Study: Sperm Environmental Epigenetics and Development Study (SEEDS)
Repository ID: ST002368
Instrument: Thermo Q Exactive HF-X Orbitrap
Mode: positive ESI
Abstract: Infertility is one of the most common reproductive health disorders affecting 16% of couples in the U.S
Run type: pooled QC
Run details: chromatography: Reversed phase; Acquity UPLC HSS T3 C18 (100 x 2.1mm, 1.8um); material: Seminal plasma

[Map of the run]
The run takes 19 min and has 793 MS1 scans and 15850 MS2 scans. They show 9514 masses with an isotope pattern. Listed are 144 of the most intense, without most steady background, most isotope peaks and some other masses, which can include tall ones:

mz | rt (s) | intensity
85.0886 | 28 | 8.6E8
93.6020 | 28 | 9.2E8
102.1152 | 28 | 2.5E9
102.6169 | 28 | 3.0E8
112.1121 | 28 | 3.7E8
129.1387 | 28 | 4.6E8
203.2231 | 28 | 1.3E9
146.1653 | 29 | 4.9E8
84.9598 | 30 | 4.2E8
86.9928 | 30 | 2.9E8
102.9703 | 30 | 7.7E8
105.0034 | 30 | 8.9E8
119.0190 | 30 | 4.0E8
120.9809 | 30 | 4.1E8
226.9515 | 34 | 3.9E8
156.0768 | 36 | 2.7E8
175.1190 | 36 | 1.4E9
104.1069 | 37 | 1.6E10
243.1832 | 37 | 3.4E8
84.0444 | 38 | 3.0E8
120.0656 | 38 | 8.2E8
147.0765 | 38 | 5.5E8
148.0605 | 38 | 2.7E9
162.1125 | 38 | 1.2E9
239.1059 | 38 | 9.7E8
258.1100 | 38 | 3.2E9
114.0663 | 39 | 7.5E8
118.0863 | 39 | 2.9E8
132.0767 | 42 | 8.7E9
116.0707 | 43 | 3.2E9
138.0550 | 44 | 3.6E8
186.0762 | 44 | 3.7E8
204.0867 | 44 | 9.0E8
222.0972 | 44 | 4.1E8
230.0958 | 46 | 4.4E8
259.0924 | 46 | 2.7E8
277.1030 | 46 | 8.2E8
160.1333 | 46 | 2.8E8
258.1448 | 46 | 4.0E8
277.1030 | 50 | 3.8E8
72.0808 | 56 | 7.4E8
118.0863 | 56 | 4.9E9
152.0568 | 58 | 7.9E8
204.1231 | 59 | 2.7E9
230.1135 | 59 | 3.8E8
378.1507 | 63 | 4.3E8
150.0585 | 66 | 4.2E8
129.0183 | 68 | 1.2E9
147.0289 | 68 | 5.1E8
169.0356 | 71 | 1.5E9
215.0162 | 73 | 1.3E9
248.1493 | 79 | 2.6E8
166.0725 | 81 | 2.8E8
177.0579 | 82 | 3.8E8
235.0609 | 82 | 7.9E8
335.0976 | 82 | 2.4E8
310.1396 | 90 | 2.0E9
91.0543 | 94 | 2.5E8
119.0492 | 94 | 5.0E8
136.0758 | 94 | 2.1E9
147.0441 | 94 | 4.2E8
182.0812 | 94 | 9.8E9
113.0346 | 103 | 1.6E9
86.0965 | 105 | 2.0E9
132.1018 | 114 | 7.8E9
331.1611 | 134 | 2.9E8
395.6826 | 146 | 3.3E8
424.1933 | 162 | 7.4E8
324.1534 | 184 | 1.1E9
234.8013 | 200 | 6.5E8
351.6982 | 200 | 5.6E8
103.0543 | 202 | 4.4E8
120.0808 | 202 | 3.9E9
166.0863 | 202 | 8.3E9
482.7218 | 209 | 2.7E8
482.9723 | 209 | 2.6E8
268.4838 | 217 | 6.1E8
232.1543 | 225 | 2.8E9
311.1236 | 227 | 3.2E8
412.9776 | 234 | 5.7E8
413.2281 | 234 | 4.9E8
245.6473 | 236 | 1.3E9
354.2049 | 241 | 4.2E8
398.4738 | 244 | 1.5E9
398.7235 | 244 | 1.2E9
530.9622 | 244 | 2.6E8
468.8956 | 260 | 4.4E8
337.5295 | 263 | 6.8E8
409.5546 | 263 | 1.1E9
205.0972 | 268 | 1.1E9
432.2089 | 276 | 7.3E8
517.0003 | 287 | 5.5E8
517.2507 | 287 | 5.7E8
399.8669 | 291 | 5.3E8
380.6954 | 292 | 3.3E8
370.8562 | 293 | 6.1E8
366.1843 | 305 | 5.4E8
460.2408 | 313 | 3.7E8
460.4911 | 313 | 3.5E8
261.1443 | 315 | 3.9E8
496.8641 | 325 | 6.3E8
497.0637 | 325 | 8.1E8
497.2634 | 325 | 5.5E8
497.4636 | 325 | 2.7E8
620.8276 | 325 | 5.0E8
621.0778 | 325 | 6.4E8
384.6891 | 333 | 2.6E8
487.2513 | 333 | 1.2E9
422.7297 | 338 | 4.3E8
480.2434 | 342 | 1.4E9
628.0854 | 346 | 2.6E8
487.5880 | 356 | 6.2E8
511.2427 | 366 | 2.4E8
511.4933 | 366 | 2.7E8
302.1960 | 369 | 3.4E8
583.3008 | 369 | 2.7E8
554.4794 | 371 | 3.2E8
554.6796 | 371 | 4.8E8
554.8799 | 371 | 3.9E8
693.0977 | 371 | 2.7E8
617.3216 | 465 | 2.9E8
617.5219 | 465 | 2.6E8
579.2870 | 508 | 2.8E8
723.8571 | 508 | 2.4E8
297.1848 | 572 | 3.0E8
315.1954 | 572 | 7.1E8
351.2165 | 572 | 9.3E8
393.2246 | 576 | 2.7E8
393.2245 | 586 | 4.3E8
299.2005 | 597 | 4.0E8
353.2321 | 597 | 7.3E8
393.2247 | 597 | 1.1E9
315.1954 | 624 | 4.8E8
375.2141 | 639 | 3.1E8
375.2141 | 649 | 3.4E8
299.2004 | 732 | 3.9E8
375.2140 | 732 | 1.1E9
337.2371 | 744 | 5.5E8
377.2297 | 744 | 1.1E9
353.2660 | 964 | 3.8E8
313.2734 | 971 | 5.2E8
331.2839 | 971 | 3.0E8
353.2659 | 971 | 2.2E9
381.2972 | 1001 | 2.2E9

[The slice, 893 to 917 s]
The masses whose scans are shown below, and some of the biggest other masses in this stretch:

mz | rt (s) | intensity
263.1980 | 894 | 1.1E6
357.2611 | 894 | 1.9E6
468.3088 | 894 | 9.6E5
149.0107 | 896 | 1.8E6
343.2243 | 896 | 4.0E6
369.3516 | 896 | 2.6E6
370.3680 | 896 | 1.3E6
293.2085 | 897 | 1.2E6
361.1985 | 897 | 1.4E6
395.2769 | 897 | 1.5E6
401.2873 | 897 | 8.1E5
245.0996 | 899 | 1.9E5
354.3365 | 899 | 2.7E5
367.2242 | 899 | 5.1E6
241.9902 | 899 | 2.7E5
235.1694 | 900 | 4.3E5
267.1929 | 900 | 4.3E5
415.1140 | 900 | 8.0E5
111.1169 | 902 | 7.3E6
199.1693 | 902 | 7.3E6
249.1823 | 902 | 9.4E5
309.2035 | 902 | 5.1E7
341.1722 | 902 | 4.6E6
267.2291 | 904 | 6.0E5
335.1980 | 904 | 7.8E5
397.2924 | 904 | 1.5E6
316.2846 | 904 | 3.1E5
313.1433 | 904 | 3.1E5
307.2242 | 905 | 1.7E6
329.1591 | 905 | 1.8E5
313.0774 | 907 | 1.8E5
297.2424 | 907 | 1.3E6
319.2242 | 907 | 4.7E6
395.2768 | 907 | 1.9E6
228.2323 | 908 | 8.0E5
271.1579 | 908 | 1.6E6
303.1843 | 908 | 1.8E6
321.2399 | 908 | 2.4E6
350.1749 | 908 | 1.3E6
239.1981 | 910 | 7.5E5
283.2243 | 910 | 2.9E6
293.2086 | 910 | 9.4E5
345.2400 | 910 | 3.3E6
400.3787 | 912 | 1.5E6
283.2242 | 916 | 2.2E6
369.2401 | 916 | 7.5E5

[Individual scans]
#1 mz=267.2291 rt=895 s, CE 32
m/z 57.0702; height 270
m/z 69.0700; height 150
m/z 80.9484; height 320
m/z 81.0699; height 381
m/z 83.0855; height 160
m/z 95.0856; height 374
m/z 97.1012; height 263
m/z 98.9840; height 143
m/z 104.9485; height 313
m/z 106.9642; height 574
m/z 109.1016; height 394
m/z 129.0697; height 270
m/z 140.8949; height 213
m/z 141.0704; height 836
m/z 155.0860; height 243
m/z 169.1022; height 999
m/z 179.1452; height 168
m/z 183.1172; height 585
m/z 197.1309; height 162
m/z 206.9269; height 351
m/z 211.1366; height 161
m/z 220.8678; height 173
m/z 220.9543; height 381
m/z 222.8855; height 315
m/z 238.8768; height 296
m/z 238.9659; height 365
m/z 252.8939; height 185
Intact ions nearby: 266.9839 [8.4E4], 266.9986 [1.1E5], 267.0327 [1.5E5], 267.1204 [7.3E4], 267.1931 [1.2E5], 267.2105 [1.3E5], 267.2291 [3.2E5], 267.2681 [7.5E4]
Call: Small ions: 57.0702 C4H9+. The spectrum may be mixed.

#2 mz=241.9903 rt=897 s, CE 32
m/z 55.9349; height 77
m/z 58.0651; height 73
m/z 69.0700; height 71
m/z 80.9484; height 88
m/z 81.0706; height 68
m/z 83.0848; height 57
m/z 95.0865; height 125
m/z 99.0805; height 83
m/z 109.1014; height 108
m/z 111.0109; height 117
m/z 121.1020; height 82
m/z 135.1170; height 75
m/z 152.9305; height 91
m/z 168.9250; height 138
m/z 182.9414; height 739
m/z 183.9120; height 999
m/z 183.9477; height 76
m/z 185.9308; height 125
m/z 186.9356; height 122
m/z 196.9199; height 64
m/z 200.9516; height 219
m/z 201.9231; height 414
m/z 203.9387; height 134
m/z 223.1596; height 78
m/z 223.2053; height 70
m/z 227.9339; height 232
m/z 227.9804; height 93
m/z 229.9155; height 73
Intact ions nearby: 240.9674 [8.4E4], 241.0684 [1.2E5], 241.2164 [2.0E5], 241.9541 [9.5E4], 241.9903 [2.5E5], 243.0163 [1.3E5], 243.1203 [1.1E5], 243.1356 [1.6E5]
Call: Reads as inorganic or metal-containing ion. (p = 0.80)

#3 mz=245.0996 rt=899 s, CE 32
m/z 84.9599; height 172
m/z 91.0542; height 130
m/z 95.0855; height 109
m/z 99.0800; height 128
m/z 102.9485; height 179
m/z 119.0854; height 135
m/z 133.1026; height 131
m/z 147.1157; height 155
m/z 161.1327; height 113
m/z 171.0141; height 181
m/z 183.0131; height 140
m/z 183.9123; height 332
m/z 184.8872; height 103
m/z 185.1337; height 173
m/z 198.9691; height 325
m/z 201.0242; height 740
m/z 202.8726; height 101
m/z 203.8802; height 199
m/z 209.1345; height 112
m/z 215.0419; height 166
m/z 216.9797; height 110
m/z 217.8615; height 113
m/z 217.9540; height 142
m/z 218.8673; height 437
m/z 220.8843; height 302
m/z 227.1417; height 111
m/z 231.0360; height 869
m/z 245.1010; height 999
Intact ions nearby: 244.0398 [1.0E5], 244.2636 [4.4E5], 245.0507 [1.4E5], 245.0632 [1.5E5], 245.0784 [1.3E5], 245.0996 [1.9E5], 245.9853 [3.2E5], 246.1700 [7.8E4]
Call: Small ions: 119.0854 C9H11+, 95.0855 C7H11+, 91.0542 C7H7+. The spectrum may be mixed.

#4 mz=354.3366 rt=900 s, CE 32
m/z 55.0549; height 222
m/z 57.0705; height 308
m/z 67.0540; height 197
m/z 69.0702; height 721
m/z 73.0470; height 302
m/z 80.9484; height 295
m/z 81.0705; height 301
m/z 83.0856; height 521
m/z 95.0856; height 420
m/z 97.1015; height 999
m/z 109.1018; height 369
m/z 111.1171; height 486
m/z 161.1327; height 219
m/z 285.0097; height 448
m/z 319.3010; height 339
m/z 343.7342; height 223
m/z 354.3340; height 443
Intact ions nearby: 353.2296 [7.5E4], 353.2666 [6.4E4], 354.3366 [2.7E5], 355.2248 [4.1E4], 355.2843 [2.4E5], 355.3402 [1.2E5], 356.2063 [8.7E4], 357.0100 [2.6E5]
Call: Ion formula C22H44NO2+; adduct and structure open. (p = 0.99).
Annotated peaks:
  m/z 55.0549 C4H7+
  m/z 57.0705 C4H9+
  m/z 67.0540 C5H7+
  m/z 69.0702 C5H9+
  m/z 81.0705 C6H9+
  m/z 83.0856 C6H11+
  m/z 95.0856 C7H11+
  m/z 97.1015 C7H13+
  m/z 109.1018 C8H13+
  m/z 111.1171 C8H15+
  m/z 161.1327 C12H17+
  m/z 354.3340 C22H44NO2+ precursor
Chance of each structure for C22H40O2 [M+NH4]+:
  [(E)-nonadec-8-enyl] prop-2-enoate, C=CC(=O)OCCCCCCCC=CCCCCCCCCCC: 0.21
  none of these: 0.79

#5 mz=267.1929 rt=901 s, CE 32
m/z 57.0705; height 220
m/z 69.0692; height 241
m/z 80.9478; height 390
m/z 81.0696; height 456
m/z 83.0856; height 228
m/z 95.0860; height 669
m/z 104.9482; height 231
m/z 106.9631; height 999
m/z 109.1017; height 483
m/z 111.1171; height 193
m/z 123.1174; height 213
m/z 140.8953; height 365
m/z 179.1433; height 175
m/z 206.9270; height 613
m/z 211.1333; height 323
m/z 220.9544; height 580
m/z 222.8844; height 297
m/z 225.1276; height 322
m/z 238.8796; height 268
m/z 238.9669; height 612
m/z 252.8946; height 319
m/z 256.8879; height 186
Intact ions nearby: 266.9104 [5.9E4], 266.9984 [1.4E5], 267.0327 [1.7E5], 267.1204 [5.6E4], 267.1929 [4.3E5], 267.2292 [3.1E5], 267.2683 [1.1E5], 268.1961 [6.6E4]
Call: Small ions: 111.1171 C8H15+, 83.0856 C6H11+. The spectrum may be mixed.

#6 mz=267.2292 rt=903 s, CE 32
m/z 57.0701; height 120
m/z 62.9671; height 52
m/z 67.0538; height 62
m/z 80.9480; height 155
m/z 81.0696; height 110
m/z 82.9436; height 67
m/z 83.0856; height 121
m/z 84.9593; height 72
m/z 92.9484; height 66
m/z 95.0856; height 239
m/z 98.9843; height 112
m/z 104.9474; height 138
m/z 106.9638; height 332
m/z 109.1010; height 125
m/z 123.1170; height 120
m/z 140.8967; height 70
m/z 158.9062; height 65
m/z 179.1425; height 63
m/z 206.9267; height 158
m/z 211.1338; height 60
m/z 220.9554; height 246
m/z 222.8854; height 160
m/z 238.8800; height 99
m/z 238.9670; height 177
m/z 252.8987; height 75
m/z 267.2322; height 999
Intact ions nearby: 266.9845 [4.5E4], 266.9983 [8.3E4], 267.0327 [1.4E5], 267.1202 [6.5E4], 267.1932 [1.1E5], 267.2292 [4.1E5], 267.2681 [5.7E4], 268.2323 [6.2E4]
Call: Small ions: 67.0538 C5H7+, 57.0701 C4H9+. The spectrum may be mixed.

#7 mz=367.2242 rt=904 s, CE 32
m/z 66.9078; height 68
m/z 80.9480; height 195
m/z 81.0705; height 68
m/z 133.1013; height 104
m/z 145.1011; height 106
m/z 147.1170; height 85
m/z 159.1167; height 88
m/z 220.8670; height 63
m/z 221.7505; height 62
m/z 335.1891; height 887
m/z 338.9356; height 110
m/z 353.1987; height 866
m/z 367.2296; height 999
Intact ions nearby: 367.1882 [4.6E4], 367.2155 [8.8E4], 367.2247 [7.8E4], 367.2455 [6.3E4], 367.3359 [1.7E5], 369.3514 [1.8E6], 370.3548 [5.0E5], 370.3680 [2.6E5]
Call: Small ions: 159.1167 C12H15+, 147.1170 C11H15+, 145.1011 C11H13+, 133.1013 C10H13+, 81.0705 C6H9+. The spectrum may be mixed.

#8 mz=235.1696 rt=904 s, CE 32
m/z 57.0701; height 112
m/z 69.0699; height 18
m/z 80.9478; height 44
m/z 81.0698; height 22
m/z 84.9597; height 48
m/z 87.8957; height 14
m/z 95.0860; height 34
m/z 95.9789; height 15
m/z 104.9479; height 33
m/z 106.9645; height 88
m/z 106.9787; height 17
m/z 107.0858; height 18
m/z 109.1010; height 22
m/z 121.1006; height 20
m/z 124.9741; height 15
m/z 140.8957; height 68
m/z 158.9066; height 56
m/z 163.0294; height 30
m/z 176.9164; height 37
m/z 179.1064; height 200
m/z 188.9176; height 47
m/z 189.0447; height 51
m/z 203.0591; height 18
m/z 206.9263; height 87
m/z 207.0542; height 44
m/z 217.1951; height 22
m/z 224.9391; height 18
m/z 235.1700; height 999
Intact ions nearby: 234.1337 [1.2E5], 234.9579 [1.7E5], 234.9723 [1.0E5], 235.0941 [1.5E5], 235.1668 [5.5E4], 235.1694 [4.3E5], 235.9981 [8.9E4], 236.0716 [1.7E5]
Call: Ion formula C15H23O2+; adduct and structure open. The spectrum may be mixed.

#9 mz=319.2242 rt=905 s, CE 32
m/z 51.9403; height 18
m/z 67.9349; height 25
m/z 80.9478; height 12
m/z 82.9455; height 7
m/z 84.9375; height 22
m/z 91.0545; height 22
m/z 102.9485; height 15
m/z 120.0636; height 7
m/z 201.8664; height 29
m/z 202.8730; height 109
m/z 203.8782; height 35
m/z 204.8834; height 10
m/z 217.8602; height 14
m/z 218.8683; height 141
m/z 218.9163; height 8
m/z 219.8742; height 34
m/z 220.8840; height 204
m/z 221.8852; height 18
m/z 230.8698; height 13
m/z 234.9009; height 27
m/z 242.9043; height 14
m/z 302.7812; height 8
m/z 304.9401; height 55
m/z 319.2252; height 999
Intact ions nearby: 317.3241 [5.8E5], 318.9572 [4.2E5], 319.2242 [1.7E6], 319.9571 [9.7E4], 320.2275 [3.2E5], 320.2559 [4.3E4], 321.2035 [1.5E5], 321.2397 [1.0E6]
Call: Ion formula C18H32NaO3+; adduct and structure open. Another ion of the same compound would help confirm this.

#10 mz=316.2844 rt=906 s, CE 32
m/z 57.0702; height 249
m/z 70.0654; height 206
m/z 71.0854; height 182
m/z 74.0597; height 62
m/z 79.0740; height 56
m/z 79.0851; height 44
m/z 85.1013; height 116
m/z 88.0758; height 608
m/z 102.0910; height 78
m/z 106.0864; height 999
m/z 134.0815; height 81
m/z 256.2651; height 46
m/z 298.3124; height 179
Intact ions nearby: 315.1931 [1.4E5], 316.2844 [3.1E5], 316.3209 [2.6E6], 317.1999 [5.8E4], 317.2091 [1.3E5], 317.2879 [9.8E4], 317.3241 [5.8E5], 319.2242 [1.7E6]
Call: Likely formula C18H37NO3 ([M+H]+, ion C18H38NO3+). (p = 0.70) The spectrum may be mixed.
Annotated peaks:
  m/z 57.0702 C4H9+
  m/z 70.0654 C4H8N+
  m/z 71.0854 C5H11+
  m/z 74.0597 C3H8NO+
  m/z 85.1013 C6H13+
  m/z 88.0758 C4H10NO+
  m/z 102.0910 C5H12NO+
  m/z 106.0864 C4H12NO2+
  m/z 134.0815 C5H12NO3+
Chance of each structure for C18H37NO3 [M+H]+:
  N,N-bis(2-hydroxyethyl)tetradecanamide, CCCCCCCCCCCCCC(=O)N(CCO)CCO: 0.25
  none of these: 0.75

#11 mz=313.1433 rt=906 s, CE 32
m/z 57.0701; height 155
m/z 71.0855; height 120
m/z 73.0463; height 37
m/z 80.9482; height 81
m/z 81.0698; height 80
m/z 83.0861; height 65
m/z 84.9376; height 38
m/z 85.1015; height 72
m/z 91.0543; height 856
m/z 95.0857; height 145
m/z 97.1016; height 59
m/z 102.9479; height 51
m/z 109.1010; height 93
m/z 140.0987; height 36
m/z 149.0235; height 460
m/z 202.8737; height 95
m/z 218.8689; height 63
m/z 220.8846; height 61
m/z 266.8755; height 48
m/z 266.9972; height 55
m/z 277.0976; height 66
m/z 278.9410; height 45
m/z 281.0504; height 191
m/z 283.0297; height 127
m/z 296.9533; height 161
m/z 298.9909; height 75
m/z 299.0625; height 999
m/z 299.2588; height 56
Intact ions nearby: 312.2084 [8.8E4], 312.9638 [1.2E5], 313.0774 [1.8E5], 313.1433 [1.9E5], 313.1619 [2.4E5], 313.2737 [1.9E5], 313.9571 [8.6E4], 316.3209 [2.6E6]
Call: Small ions: 109.1010 C8H13+, 97.1016 C7H13+, 95.0857 C7H11+, 91.0543 C7H7+, 85.1015 C6H13+, 83.0861 C6H11+, 81.0698 C6H9+, 71.0855 C5H11+, 57.0701 C4H9+. Commonly read as 91.0543 (benzyl or tropylium), though other structures fit. The spectrum may be mixed.

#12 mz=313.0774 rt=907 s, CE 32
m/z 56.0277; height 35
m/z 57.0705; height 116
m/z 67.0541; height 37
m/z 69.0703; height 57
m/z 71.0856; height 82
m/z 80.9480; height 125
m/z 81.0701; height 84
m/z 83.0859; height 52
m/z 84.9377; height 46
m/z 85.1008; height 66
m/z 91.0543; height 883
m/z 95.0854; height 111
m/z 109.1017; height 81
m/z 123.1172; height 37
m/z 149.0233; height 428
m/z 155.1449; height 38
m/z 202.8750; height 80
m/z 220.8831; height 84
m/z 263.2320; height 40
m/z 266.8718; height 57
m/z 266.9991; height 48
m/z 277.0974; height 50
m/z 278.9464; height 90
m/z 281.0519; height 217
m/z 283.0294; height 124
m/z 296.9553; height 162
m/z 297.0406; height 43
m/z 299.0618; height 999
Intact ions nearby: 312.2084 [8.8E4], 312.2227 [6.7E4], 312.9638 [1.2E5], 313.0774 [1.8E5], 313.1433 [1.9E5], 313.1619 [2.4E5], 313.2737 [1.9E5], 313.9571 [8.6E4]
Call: Small ions: 109.1017 C8H13+, 95.0854 C7H11+, 91.0543 C7H7+, 85.1008 C6H13+, 83.0859 C6H11+, 81.0701 C6H9+, 71.0856 C5H11+, 69.0703 C5H9+, 57.0705 C4H9+. Commonly read as 91.0543 (benzyl or tropylium), though other structures fit. The spectrum may be mixed.

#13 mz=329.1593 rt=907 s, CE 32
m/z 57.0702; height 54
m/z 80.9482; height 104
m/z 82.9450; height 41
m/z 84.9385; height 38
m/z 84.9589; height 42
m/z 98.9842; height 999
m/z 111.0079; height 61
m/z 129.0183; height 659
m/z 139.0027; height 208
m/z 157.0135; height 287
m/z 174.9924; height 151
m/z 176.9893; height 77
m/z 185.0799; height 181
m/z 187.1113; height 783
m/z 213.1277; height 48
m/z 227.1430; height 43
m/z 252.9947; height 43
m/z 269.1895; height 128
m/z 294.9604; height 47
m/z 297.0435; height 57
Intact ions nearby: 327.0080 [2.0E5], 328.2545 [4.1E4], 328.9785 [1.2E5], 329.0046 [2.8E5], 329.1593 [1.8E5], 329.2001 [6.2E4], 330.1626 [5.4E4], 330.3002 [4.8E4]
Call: Small ions: 157.0135 C6H5O5+, 129.0183 C5H5O4+, 111.0079 C5H3O3+, 57.0702 C4H9+. The spectrum may be mixed.

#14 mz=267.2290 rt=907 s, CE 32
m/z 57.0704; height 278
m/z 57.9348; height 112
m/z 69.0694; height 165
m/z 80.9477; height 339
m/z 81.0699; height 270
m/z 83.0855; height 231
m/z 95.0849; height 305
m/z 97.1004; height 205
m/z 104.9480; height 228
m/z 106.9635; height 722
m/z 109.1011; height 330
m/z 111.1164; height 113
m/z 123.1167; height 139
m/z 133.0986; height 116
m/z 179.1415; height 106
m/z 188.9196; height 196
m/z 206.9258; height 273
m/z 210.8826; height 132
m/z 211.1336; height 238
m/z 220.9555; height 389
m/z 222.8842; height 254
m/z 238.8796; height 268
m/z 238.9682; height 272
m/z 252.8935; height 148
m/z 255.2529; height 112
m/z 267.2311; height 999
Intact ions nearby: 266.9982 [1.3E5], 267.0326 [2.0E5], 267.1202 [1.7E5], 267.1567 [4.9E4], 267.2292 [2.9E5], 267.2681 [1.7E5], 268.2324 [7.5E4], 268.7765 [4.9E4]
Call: Small ions: 57.0704 C4H9+. The spectrum may be mixed.

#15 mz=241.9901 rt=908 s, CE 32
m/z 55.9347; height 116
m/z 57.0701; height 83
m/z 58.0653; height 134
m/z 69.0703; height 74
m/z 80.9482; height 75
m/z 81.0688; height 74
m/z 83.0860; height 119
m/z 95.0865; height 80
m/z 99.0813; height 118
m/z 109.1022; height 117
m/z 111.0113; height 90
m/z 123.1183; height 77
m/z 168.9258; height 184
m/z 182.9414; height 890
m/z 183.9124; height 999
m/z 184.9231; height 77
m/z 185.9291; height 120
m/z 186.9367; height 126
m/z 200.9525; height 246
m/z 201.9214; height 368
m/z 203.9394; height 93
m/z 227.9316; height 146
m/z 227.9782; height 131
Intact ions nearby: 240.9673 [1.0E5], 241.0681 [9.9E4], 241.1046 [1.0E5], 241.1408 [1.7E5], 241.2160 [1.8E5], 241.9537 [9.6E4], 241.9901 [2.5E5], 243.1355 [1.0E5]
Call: Reads as inorganic or metal-containing ion. (p = 0.80)

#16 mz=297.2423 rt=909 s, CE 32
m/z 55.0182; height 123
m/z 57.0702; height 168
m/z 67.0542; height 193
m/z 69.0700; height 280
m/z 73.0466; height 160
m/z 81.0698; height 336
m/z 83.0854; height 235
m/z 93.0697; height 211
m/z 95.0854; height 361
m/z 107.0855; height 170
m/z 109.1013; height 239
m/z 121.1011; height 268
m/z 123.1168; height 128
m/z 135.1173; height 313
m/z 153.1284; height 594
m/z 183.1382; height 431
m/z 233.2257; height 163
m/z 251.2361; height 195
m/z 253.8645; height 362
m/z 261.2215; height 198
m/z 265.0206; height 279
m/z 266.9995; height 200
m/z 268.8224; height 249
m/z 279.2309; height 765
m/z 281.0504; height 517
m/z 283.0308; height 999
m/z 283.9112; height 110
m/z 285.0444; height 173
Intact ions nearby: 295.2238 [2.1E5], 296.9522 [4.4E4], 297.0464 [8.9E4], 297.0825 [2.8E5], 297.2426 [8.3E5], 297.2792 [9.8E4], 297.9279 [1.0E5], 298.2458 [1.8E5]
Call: Tentative composition C18H33O3+. (p = 0.76).
Annotated peaks:
  m/z 55.0182 C3H3O+
  m/z 57.0702 C4H9+
  m/z 67.0542 C5H7+
  m/z 69.0700 C5H9+
  m/z 81.0698 C6H9+
  m/z 83.0854 C6H11+
  m/z 93.0697 C7H9+
  m/z 95.0854 C7H11+
  m/z 107.0855 C8H11+
  m/z 109.1013 C8H13+
  m/z 121.1011 C9H13+
  m/z 123.1168 C9H15+
  m/z 135.1173 C10H15+
  m/z 153.1284 C10H17O+
  m/z 183.1382 C11H19O2+
  m/z 233.2257 C17H29+
  m/z 261.2215 C18H29O+

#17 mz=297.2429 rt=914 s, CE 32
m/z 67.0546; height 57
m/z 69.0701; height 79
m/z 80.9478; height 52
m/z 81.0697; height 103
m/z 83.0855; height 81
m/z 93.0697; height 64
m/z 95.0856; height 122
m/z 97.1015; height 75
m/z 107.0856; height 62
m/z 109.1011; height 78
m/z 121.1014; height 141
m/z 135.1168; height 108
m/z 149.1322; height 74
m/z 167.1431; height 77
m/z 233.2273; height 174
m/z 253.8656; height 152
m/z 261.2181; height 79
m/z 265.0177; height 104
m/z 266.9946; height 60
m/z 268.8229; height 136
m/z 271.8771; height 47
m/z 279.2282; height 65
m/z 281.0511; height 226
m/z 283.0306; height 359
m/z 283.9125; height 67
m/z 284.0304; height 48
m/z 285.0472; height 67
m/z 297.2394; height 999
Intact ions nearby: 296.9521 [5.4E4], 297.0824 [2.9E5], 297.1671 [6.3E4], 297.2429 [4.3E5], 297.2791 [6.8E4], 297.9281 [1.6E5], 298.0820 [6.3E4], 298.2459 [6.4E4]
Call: Losses from the precursor: CH2O2 + H2O to 233.2273. Small ions: 167.1431 C11H19O+, 149.1322 C11H17+, 135.1168 C10H15+, 121.1014 C9H13+, 109.1011 C8H13+, 107.0856 C8H11+, 97.1015 C7H13+, 95.0856 C7H11+, 93.0697 C7H9+, 83.0855 C6H11+, 81.0697 C6H9+, 69.0701 C5H9+, 67.0546 C5H7+. The spectrum may be mixed.

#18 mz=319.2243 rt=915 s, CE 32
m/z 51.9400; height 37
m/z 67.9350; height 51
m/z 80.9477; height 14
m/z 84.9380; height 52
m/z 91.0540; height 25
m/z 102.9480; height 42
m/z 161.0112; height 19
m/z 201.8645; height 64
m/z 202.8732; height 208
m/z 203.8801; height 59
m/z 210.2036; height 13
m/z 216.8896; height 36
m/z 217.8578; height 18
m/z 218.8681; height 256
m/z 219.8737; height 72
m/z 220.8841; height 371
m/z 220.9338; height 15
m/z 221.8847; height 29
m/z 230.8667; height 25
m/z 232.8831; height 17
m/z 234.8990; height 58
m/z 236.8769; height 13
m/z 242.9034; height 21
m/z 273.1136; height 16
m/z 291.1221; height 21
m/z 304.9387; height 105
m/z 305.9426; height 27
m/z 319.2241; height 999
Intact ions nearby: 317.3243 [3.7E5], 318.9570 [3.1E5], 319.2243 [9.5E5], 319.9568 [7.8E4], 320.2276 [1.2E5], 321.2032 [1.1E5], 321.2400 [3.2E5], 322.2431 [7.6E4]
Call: Tentative composition C18H32NaO3+. Another ion of the same compound would help confirm this.

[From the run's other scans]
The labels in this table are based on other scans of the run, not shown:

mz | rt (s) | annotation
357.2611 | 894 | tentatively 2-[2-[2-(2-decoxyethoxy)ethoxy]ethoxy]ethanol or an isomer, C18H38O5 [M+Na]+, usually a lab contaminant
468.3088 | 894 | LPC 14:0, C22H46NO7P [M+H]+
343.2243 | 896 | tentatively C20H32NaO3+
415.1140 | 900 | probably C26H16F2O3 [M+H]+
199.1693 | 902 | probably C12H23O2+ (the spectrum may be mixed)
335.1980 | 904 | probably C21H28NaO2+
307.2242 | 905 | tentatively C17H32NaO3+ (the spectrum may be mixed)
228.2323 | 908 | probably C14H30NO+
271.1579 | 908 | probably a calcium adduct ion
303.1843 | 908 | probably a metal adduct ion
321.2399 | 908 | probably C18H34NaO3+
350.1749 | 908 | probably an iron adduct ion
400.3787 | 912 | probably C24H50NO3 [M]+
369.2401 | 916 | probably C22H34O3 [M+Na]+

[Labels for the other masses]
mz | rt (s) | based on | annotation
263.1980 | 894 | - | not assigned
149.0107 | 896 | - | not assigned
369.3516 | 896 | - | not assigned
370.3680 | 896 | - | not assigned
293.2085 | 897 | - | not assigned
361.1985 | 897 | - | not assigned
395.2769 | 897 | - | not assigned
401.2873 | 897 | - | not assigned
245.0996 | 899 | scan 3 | not assigned
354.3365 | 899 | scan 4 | C22H44NO2+
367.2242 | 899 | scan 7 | not assigned
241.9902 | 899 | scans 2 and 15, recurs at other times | probably an inorganic or metal-containing ion (perhaps background, or a peak's tail)
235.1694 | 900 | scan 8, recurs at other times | probably C15H23O2+ (the spectrum may be mixed) (perhaps background, or a peak's tail)
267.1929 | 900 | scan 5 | not assigned
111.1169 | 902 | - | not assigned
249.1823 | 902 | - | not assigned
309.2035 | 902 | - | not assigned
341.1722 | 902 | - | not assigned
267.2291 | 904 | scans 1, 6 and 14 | not assigned
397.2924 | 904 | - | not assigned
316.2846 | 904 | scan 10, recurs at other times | probably C18H37NO3 [M+H]+ (the spectrum may be mixed) (perhaps background, or a peak's tail)
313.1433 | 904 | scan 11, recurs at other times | not assigned (perhaps background, or a peak's tail)
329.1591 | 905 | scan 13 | not assigned
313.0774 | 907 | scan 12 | not assigned
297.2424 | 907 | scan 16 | tentatively C18H33O3+
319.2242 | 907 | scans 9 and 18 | probably C18H32NaO3+
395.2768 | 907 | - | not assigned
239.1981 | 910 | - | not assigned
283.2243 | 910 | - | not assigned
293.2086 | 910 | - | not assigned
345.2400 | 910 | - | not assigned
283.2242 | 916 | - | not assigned